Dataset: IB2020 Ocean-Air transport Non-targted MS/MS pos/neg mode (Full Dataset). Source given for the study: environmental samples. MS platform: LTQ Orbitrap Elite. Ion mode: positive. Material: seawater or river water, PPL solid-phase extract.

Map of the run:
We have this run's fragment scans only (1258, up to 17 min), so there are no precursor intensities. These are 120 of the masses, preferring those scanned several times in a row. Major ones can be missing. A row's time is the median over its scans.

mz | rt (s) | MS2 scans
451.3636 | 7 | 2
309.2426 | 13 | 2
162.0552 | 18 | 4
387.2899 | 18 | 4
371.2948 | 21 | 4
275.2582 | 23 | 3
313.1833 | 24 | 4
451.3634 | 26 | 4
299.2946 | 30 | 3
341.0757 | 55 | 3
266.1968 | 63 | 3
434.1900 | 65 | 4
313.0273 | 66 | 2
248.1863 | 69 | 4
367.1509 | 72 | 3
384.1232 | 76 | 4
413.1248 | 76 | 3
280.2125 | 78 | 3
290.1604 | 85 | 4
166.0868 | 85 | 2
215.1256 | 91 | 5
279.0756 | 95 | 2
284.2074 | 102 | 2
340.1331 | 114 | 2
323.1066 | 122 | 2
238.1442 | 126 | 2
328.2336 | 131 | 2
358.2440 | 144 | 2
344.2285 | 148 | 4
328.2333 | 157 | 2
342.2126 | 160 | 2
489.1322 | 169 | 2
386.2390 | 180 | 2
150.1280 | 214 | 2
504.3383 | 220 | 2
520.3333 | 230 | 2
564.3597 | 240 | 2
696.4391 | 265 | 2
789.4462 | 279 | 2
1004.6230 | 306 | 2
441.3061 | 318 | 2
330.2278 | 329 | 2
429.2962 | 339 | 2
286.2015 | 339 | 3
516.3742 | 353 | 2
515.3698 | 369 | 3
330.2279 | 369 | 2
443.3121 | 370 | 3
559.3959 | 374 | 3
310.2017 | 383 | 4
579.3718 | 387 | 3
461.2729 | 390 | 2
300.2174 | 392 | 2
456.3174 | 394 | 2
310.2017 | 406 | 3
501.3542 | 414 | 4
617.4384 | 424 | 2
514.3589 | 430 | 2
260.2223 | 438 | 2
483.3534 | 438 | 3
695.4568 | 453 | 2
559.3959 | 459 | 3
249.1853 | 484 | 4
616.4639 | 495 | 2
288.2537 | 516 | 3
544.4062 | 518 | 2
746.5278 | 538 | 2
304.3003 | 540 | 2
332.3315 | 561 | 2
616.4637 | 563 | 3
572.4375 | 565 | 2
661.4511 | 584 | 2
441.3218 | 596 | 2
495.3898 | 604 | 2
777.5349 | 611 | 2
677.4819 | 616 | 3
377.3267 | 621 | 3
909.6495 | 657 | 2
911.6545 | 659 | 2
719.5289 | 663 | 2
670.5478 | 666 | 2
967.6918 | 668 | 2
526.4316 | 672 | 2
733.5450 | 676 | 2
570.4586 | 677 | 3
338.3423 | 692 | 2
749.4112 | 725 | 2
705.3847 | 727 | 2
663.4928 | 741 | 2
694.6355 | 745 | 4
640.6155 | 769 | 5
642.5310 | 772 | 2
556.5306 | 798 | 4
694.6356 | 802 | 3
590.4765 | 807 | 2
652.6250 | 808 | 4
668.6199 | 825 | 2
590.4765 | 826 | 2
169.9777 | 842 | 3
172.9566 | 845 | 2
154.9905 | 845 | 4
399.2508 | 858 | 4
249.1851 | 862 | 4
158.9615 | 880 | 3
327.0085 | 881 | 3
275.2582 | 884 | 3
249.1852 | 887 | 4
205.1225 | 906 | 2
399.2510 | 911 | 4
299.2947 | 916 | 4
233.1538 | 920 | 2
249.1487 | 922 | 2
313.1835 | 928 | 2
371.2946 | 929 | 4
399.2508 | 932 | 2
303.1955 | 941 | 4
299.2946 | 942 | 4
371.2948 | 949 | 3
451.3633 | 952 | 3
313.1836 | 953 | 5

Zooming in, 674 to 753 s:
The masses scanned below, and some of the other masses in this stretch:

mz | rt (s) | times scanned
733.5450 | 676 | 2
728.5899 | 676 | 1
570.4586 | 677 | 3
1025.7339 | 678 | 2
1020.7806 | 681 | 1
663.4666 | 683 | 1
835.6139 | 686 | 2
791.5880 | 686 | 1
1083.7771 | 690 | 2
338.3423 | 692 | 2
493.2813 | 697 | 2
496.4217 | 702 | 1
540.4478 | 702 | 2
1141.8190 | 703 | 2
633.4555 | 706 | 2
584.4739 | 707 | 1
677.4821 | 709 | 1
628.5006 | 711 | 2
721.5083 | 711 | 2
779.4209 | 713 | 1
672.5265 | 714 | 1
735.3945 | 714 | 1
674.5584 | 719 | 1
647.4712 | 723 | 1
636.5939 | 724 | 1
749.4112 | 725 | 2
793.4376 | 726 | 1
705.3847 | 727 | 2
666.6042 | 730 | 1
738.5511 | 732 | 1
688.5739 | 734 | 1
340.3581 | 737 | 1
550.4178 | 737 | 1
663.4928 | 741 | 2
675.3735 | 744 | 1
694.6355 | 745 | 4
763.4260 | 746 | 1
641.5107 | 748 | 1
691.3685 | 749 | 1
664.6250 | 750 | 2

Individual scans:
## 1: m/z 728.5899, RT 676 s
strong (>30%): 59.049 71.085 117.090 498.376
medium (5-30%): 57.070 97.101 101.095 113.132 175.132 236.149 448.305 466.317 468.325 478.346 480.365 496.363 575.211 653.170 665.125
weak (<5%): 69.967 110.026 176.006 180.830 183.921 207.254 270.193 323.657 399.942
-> The ion is C38H82NO11+. Likely class: Organooxygen compounds. This scan alone may not settle the call.
Assigned peaks:
57.070 C4H9+
59.049 C3H7O+
71.085 C5H11+
97.101 C7H13+
101.095 C6H13O+
113.132 C8H17+
117.090 C6H13O2+
175.132 C9H19O3+
236.149 C10H22NO5+

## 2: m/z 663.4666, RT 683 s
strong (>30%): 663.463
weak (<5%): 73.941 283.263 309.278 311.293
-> Ion C33H68NaO11+, likely [M+Na]+ of C33H68O11; structure open. This ion alone may not settle the call.
Assigned peaks:
283.263 C18H35O2+
309.278 C20H37O2+
311.293 C20H39O2+
663.463 precursor

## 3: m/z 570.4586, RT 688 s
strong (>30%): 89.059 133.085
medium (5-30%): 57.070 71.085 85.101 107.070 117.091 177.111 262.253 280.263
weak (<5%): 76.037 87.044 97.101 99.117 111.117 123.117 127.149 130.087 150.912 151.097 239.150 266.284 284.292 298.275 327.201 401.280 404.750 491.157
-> [M+NH4]+ of C29H60O9; a weak lead is CCCCCCCCCCCCCOCCOCCOCCOCCOCCOCCOCCOCCO or something close to it. Likely class: Organooxygen compounds.
Candidates for C29H60O9 [M+NH4]+, with the chance of each:
CCCCCCCCCCCCCOCCOCCOCCOCCOCCOCCOCCOCCO 31%
CC(C)CCCCCCCCCCOCCOCCOCCOCCOCCOCCOCCOCCO 10%
not listed 59%
Assigned peaks:
57.070 C4H9+
71.085 C5H11+
85.101 C6H13+
87.044 C4H7O2+
89.059 C4H9O2+
97.101 C7H13+
107.070 C4H11O3+
117.091 C6H13O2+
127.149 C9H19+
133.085 C6H13O3+
177.111 C8H17O4+
262.253 C18H32N+
266.284 C18H36N+
280.263 C18H34NO+

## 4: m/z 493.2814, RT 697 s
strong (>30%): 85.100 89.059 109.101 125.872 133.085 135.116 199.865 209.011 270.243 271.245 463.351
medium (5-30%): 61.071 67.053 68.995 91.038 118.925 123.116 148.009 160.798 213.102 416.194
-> Tentative composition C27H41O8+. This scan alone may not settle the call.

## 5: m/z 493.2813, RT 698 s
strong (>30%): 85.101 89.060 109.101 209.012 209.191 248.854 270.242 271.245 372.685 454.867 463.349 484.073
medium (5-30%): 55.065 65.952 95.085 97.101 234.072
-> The ion is C22H46NaO8S+. This scan alone may not settle the call.

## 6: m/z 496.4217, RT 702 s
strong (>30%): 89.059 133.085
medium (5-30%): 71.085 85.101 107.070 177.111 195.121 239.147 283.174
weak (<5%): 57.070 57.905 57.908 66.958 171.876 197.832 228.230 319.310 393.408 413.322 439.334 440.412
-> Ion C26H58NO7+, likely [M+NH4]+ of C26H54O7; structure open.
Assigned peaks:
57.070 C4H9+
71.085 C5H11+
85.101 C6H13+
107.070 C4H11O3+
195.121 C8H19O5+
239.147 C10H23O6+
283.174 C12H27O7+

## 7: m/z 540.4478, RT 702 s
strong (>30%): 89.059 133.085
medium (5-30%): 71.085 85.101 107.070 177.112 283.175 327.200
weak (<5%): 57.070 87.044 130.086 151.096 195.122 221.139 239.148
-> [M+NH4]+ of C28H58O8; a weak lead is CCCCCCCCCCCCCCOCCOCCOCCOCCOCCOCCOCCO or something close to it. Likely class: Organooxygen compounds.
Assigned peaks:
57.070 C4H9+
71.085 C5H11+
85.101 C6H13+
107.070 C4H11O3+
283.175 C12H27O7+
327.200 C14H31O8+

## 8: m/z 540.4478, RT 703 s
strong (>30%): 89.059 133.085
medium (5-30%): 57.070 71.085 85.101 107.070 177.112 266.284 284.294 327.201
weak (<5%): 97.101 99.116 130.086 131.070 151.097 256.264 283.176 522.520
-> [M+NH4]+ of C28H58O8; a weak lead is CCCCCCCCCCCCCCOCCOCCOCCOCCOCCOCCOCCO or something close to it. Likely class: Organooxygen compounds.
Assigned peaks:
57.070 C4H9+
71.085 C5H11+
85.101 C6H13+
107.070 C4H11O3+
266.284 C18H36N+
284.294 C18H38NO+
327.201 C14H31O8+

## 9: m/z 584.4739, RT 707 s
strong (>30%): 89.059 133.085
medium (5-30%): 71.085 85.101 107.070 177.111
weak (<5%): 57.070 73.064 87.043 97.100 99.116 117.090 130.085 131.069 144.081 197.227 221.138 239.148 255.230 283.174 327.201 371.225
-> [M+NH4]+ of C30H62O9; a weak lead is CCCCCCCCCCCCCCOCCOCCOCCOCCOCCOCCOCCOCCO or something close to it.
Assigned peaks:
57.070 C4H9+
71.085 C5H11+
85.101 C6H13+
87.043 C4H7O2+
89.059 C4H9O2+
107.070 C4H11O3+
133.085 C6H13O3+
177.111 C8H17O4+

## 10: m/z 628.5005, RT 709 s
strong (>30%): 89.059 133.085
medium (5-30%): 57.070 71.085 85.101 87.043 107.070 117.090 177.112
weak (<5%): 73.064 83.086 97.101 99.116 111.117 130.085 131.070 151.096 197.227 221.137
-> Ion C32H70NO10+, likely [M+NH4]+ of C32H66O10; structure open. Likely class: Organooxygen compounds.
Assigned peaks:
57.070 C4H9+
71.085 C5H11+
85.101 C6H13+
87.043 C4H7O2+
89.059 C4H9O2+
107.070 C4H11O3+
117.090 C6H13O2+
133.085 C6H13O3+
177.112 C8H17O4+

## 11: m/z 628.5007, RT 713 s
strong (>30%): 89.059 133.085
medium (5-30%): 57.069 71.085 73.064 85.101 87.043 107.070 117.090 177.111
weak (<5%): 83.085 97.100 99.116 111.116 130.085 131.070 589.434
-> Ion C32H70NO10+, likely [M+NH4]+ of C32H66O10; structure open. Likely class: Organooxygen compounds.
Assigned peaks:
57.069 C4H9+
71.085 C5H11+
73.064 C4H9O+
83.085 C6H11+
85.101 C6H13+
87.043 C4H7O2+
89.059 C4H9O2+
107.070 C4H11O3+
117.090 C6H13O2+
131.070 C6H11O3+
133.085 C6H13O3+
177.111 C8H17O4+

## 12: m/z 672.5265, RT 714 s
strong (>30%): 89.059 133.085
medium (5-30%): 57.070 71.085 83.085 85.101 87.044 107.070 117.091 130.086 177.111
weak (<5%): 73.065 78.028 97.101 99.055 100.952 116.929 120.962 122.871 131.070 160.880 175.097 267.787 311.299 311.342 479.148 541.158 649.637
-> [M+NH4]+ of C34H70O11; a weak lead is CCCCCCCCCCCCCCOCCOCCOCCOCCOCCOCCOCCOCCOCCOCCO or something close to it. Likely class: Organooxygen compounds.
Candidates for C34H70O11 [M+NH4]+, with the chance of each:
CCCCCCCCCCCCCCOCCOCCOCCOCCOCCOCCOCCOCCOCCOCCO 35%
not listed 65%
Assigned peaks:
57.070 C4H9+
71.085 C5H11+
83.085 C6H11+
85.101 C6H13+
87.044 C4H7O2+
89.059 C4H9O2+
97.101 C7H13+
107.070 C4H11O3+
117.091 C6H13O2+
133.085 C6H13O3+
177.111 C8H17O4+

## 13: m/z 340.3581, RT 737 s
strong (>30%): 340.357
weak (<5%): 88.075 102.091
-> Ion C22H46NO+, likely [M+H]+ of C22H45NO; structure open.
Candidates for C22H45NO [M+H]+, with the chance of each:
Docosanamide, CCCCCCCCCCCCCCCCCCCCCC(N)=O 36%
4-octadecylmorpholine, CCCCCCCCCCCCCCCCCCN1CCOCC1 7%
not listed 57%
Assigned peaks:
88.075 C4H10NO+
102.091 C5H12NO+
340.357 precursor

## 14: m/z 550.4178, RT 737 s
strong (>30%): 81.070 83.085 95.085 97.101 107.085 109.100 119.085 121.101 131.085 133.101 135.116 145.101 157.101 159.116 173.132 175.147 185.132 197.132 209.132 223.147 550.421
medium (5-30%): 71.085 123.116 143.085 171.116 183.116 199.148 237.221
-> By mass alone: 173.132 C13H17+, 171.116 C13H15+, 159.116 C12H15+, 157.101 C12H13+, 145.101 C11H13+, 143.085 C11H11+, 135.116 C10H15+, 133.101 C10H13+, 131.085 C10H11+, 123.116 C9H15+, 121.101 C9H13+, 119.085 C9H11+, 109.100 C8H13+, 107.085 C8H11+, 97.101 C7H13+, 95.085 C7H11+, 83.085 C6H11+, 81.070 C6H9+, 71.085 C5H11+.

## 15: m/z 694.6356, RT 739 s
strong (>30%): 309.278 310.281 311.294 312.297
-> Tentative composition C43H84NO5+.
Candidates for C43H84NO5 [M]+, with the chance of each:
CCCCCCCCC=CCCCCCCCC(=O)OCC[N+](C)(CCO)CCOC(=O)CCCCCCCCCCCCCCCCC 48%
not listed 52%
Assigned peaks:
309.278 C20H37O2+
311.294 C20H39O2+

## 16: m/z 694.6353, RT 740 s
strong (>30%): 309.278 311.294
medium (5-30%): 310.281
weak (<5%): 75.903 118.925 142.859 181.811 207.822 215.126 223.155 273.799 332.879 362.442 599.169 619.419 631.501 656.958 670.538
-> Tentative composition C43H84NO5+.
Candidates for C43H84NO5 [M]+, with the chance of each:
CCCCCCCCC=CCCCCCCCC(=O)OCC[N+](C)(CCO)CCOC(=O)CCCCCCCCCCCCCCCCC 48%
not listed 52%
Assigned peaks:
309.278 C20H37O2+
311.294 C20H39O2+

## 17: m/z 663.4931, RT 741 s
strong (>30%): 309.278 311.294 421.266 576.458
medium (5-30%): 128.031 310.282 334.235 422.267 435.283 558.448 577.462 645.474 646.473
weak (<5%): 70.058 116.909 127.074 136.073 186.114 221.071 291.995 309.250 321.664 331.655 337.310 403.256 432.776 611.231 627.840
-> Ion C36H68N2NaO7+, likely [M+Na]+ of C36H68N2O7; structure open. Likely class: Carboxylic acids and derivatives.
Candidates for C36H68N2O7 [M+Na]+, with the chance of each:
CC(C)CCCCCCCCCCCC(=O)OC(CCCCCCCCCCC(C)C)CC(=O)NCC(=O)NC(CO)C(=O)O 15%
CC(C)CCCCCCCCCCCC(CC(=O)NCC(=O)NC(CO)C(=O)O)OC(=O)CCCCCCCCCCC(C)C (in silico) 6%
Topostin D (D640), CCCCCCCCCCCCCC(CC(=O)NCC(=O)NC(CO)C(=O)O)OC(=O)CCCCCCCCCCCC(C)C 5%
NAGlySer 15:0/16:0, CCCCCCCCCCCCCCC(=O)OC(CCCCCCCC)CCCCCCC(=O)NCC(=O)NC(CO)C(=O)O 5%
CCCCCCCCCCCCCC(=O)OC(CCCCCCCC)CCCCCCCC(=O)NCC(=O)NC(CO)C(=O)O 4%
not listed 65%
Assigned peaks:
128.031 C3H7NNaO3+
309.278 C20H37O2+
311.294 C20H39O2+
334.235 C18H33NNaO3+
421.266 C21H38N2NaO5+

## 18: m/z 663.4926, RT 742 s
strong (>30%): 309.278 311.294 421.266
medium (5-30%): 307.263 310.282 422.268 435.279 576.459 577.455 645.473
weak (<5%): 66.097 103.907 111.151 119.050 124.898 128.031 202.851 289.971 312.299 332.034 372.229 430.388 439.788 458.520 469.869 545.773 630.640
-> Ion C36H68N2NaO7+, likely [M+Na]+ of C36H68N2O7; structure open.
Candidates for C36H68N2O7 [M+Na]+, with the chance of each:
CC(C)CCCCCCCCCCCC(=O)OC(CCCCCCCCCCC(C)C)CC(=O)NCC(=O)NC(CO)C(=O)O 16%
NAGlySer 15:0/16:0, CCCCCCCCCCCCCCC(=O)OC(CCCCCCCC)CCCCCCC(=O)NCC(=O)NC(CO)C(=O)O 5%
CC(C)CCCCCCCCCCCC(CC(=O)NCC(=O)NC(CO)C(=O)O)OC(=O)CCCCCCCCCCC(C)C (in silico) 5%
CCCCCCCCCCCCCC(=O)OC(CCCCCCCC)CCCCCCCC(=O)NCC(=O)NC(CO)C(=O)O 5%
CCCCCCCCCCCCC(=O)OC(CCCCCCCCC)CCCCCCCC(=O)NCC(=O)NC(CO)C(=O)O 4%
not listed 65%
Assigned peaks:
307.263 C20H35O2+
309.278 C20H37O2+
311.294 C20H39O2+
421.266 C21H38N2NaO5+

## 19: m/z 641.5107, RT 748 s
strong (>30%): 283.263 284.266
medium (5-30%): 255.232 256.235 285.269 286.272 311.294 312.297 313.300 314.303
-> The ion is C36H69N2O7+. This scan alone may not settle the call.

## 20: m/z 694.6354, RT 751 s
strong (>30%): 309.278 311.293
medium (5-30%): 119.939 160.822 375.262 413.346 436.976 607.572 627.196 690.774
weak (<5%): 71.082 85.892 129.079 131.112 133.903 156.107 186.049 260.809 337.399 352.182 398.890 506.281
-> Tentative composition C43H84NO5+.
Assigned peaks:
309.278 C20H37O2+
311.293 C20H39O2+

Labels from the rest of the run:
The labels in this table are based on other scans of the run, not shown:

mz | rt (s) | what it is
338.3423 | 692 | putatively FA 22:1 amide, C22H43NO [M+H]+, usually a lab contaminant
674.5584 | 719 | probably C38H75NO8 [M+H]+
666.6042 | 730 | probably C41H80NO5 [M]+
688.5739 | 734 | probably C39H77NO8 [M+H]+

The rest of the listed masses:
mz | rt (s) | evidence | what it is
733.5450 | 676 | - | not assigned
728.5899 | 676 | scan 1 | probably C38H82NO11+
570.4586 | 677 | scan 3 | tentatively CCCCCCCCCCCCCOCCOCCOCCOCCOCCOCCOCCOCCO or an isomer, C29H60O9 [M+NH4]+, usually a lab contaminant
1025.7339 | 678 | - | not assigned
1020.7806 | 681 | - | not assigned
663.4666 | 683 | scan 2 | probably C33H68O11 [M+Na]+
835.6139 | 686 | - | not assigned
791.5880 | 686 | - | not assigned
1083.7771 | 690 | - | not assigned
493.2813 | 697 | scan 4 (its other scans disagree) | tentatively C27H41O8+
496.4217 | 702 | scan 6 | probably C26H54O7 [M+NH4]+, in a PEG-type series, so probably a contaminant
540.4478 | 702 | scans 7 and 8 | tentatively CCCCCCCCCCCCCCOCCOCCOCCOCCOCCOCCOCCO or an isomer, C28H58O8 [M+NH4]+, usually a lab contaminant
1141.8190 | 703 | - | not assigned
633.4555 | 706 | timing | probably [M+Na]+ of the molecule that gives 628.5006 (C32H66O10), in a PEG-type series, so probably a contaminant
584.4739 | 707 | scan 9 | tentatively CCCCCCCCCCCCCCOCCOCCOCCOCCOCCOCCOCCOCCO or an isomer, C30H62O9 [M+NH4]+, usually a lab contaminant
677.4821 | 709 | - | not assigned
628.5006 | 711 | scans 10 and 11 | probably C32H66O10 [M+NH4]+, in a PEG-type series, so probably a contaminant
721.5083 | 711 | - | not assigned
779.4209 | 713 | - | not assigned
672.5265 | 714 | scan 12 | tentatively CCCCCCCCCCCCCCOCCOCCOCCOCCOCCOCCOCCOCCOCCOCCO or an isomer, C34H70O11 [M+NH4]+, usually a lab contaminant
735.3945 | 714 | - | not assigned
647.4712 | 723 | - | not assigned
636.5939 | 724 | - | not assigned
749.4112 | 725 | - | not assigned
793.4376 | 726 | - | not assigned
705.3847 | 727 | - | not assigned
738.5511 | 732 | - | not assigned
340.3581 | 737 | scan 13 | probably C22H45NO [M+H]+
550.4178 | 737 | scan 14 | not assigned
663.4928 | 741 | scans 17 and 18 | probably C36H68N2O7 [M+Na]+
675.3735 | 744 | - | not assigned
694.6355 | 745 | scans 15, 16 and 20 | tentatively C43H84NO5+
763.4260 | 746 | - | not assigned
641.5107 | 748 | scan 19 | probably C36H69N2O7+
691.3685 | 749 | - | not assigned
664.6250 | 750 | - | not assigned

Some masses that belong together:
- At 711 s, 2 masses probably come from one molecule, C32H66O10, in a PEG-type series, so probably a contaminant: 628.5006 [M+NH4]+ and 633.4555 [M+Na]+.